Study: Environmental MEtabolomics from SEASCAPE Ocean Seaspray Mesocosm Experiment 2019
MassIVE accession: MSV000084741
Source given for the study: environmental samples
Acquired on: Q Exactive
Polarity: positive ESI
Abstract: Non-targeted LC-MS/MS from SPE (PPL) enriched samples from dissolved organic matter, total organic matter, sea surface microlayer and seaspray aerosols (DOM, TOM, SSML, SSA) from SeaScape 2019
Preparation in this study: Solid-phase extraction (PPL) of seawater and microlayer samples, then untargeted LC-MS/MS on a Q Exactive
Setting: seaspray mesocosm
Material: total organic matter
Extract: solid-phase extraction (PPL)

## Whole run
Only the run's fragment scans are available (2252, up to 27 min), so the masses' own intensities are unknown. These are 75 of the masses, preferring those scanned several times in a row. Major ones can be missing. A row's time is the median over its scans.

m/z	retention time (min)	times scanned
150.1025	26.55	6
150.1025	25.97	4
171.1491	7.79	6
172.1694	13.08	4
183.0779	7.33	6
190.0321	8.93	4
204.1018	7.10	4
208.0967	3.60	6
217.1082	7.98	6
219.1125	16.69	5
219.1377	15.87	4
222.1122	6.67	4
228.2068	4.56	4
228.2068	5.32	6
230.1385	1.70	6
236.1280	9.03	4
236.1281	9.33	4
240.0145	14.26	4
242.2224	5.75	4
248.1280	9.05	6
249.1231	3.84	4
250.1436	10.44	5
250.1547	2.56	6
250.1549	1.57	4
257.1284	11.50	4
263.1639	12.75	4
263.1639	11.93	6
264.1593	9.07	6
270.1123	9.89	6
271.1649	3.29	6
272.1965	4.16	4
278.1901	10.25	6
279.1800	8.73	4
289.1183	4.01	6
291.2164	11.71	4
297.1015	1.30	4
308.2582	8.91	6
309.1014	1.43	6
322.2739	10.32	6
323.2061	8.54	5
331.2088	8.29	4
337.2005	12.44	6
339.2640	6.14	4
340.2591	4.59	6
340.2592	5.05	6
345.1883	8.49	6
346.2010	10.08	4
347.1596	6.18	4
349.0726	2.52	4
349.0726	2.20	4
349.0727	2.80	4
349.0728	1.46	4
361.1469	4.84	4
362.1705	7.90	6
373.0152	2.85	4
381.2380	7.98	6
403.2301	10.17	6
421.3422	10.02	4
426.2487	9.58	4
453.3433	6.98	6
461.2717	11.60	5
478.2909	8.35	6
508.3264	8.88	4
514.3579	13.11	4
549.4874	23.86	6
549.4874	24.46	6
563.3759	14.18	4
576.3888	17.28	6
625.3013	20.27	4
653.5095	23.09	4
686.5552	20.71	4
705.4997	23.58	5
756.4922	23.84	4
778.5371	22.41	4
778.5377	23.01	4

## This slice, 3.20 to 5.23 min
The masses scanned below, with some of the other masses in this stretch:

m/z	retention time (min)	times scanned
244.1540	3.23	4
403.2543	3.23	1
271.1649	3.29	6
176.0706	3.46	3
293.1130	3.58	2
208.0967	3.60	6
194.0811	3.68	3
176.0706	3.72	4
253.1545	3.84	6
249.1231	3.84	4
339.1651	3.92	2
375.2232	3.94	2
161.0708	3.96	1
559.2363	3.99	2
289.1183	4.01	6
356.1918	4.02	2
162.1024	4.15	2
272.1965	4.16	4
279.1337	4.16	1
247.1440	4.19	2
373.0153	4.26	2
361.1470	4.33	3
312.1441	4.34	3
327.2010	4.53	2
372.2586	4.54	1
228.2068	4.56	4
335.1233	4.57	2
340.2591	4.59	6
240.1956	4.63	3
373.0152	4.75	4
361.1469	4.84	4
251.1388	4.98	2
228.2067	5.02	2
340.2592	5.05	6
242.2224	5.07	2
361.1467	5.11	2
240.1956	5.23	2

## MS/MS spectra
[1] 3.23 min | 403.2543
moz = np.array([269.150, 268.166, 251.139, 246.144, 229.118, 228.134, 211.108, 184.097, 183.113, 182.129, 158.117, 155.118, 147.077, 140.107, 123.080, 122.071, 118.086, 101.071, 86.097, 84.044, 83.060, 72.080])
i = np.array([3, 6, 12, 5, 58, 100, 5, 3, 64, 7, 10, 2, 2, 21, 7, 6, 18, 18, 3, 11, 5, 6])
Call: Tentative composition C18H35N4O6+.

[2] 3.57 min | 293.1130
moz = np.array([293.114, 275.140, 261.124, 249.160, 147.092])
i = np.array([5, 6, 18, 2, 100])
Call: Tentative composition C14H17N2O5+.

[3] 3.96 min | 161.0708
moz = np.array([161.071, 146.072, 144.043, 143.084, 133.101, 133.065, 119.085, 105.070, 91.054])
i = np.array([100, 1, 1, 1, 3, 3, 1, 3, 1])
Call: Mass differences fit NH3 to 144.043. C9H9N2O+; most likely C9H8N2O as [M+H]+. No structure assigned.

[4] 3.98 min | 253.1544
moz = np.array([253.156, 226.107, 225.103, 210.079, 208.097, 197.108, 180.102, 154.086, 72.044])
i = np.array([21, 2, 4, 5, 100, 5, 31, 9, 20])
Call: Mass differences fit C2H7N to 208.097. C13H21N2O3+; most likely C13H20N2O3 as [M+H]+. No structure assigned.
Structure candidates for C13H20N2O3 [M+H]+, most likely first: COc1ccc(OC(=O)N(C)C)c(CN(C)C)c1, p=0.06 | COc1ccc(CN(C)C)c(OC(=O)N(C)C)c1, p=0.04 | other, p=0.90

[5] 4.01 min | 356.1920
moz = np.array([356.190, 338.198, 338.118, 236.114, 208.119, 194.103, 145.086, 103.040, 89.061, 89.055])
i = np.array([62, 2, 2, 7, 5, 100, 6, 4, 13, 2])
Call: Tentative composition C14H30NO9+. This scan alone may not settle the call.

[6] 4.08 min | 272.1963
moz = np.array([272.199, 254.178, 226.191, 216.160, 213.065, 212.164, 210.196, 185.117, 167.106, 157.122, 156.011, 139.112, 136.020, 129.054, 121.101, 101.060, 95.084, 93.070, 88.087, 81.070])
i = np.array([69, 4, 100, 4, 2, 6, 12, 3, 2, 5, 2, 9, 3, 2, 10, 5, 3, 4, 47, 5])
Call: Mass differences fit CH2O2 to 226.191. Low-mass fragments fit 139.112 C9H15O+, 121.101 C9H13+, 88.087 C3H10N3+, 81.070 C6H9+. Tentative formulas, best first: C13H26N3O3+, score 0.87. Top candidate: [M+H]+ of C13H25N3O3. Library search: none.

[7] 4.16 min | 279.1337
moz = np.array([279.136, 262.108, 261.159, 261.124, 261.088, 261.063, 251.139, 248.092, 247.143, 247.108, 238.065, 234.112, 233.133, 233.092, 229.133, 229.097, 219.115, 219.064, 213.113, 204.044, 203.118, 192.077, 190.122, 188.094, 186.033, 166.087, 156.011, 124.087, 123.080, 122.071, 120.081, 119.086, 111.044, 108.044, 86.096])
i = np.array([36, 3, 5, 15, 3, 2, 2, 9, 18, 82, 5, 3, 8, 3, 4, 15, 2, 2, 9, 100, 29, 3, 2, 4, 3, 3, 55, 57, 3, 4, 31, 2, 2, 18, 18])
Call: Mass differences fit H2O to 261.124, CH4O to 247.108. Tentative composition C14H19N2O4+. This spectrum alone may not be enough to confirm it.

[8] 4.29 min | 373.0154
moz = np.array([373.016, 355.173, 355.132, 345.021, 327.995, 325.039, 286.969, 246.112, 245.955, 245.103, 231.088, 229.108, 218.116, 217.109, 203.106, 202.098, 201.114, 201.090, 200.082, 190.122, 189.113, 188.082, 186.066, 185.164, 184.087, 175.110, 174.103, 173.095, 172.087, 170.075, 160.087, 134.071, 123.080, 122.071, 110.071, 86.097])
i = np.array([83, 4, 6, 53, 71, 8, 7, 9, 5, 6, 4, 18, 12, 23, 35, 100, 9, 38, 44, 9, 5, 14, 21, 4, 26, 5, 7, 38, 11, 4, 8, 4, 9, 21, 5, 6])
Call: Mass differences fit CO to 345.021, CH3NO to 327.995. Low-mass fragments fit 172.087 C10H10N3+, 160.087 C9H10N3+, 123.080 C8H11O+, 122.071 C6H8N3+, 86.097 C5H12N+. Formula: undetermined. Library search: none.

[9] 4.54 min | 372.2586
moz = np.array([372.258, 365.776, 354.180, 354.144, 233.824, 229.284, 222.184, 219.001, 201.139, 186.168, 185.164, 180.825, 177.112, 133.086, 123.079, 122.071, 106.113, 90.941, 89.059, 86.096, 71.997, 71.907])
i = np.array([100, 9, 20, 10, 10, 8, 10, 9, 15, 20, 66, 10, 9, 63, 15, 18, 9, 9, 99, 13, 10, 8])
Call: C16H38NO8+; most likely C16H34O8 as [M+NH4]+. No structure assigned. Class: Organooxygen compounds. This scan alone may not settle the call.
Structure candidates for C16H34O8 [M+NH4]+, most likely first: CCOCCOCCOCCOCCOCCOCCOCCO, p=0.29 | other, p=0.71

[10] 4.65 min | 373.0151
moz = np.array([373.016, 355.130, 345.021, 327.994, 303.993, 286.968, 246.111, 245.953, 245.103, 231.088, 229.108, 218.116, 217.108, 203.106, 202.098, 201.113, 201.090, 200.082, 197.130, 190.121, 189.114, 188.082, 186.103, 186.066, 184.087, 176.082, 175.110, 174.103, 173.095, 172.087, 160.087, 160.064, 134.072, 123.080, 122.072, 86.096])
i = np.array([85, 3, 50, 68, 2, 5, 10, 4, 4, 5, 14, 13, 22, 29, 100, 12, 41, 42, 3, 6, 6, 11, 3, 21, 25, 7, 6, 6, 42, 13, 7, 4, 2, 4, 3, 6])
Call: Mass differences fit CO to 345.021, CH3NO to 327.994. Low-mass fragments fit 172.087 C10H10N3+, 160.087 C9H10N3+, 86.096 C5H12N+. Formula: undetermined. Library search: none.

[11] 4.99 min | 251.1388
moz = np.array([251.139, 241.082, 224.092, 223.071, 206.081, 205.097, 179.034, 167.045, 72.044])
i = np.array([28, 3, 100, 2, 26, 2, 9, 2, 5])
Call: Probably not a sample metabolite as such: calcium adduct ion, CaC7H23N4O3+.

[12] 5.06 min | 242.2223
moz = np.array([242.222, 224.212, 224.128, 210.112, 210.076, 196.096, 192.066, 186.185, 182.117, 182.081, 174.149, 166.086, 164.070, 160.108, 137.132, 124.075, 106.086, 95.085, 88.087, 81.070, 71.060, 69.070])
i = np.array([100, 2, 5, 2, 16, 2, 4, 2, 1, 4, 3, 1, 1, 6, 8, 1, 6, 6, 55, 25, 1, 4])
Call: Tentative composition C13H28N3O+.

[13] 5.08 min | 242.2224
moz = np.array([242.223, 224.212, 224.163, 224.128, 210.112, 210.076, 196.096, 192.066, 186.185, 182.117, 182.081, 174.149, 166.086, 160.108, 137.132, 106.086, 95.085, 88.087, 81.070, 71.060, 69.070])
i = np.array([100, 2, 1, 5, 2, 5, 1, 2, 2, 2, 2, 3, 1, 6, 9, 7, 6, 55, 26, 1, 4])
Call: Tentative composition C13H28N3O+.

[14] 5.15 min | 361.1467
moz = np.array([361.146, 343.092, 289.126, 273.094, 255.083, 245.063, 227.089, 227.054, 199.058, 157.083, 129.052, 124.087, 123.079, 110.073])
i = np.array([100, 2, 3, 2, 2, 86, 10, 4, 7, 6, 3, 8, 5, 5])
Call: C14H26NaO9+; most likely C14H26O9 as [M+Na]+. No structure assigned.

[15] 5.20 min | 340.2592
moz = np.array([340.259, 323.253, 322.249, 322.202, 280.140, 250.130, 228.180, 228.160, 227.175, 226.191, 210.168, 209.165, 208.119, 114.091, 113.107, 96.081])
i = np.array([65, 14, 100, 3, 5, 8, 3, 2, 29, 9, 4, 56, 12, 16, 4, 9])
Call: Mass differences fit H2O to 322.249. Likely O=C1CCCCCNC(=O)CCCCCNC(=O)CCCCCN1 (C18H33N3O3, [M+H]+). Class: Lactams.
Structure candidates for C18H33N3O3 [M+H]+, most likely first: O=C1CCCCCNC(=O)CCCCCNC(=O)CCCCCN1, p=0.74 | other, p=0.26

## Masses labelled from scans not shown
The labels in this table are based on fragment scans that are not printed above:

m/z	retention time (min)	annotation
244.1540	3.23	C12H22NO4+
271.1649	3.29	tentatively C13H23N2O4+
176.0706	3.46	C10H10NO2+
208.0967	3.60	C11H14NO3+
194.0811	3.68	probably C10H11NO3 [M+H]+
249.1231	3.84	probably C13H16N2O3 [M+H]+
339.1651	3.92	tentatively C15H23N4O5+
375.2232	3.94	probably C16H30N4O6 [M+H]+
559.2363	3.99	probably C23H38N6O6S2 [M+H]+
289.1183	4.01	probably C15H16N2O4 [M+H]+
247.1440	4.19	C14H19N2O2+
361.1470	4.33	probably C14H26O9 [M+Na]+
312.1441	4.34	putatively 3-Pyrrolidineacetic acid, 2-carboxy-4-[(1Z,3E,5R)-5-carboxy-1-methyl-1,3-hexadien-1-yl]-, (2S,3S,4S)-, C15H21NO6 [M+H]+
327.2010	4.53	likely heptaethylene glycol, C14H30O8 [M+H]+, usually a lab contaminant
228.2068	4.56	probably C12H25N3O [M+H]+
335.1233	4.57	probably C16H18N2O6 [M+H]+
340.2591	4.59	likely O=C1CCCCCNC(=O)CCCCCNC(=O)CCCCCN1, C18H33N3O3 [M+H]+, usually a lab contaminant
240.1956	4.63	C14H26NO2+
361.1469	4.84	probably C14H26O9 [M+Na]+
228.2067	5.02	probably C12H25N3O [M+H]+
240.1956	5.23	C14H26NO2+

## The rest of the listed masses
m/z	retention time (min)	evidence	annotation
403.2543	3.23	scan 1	tentatively C18H35N4O6+
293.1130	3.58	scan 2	tentatively C14H17N2O5+
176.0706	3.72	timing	probably [M+H-H2O]+ of the molecule that gives 194.0811 (C10H11NO3)
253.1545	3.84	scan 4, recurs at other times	probably C13H20N2O3 [M+H]+ (perhaps background, or a peak's tail)
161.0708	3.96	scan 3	probably C9H8N2O [M+H]+
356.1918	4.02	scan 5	tentatively C14H30NO9+
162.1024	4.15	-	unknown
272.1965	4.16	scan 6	unknown
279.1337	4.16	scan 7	tentatively C14H19N2O4+
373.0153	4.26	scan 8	unknown
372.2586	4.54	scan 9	probably C16H34O8 [M+NH4]+
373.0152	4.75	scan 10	unknown
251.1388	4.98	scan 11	probably a calcium adduct ion
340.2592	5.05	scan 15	likely O=C1CCCCCNC(=O)CCCCCNC(=O)CCCCCN1, C18H33N3O3 [M+H]+, usually a lab contaminant
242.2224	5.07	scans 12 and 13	tentatively C13H28N3O+
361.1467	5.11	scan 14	probably C14H26O9 [M+Na]+

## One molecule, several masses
- At 3.68 min, 2 masses probably come from one molecule, C10H11NO3: 194.0811 [M+H]+ and 176.0706 [M+H-H2O]+.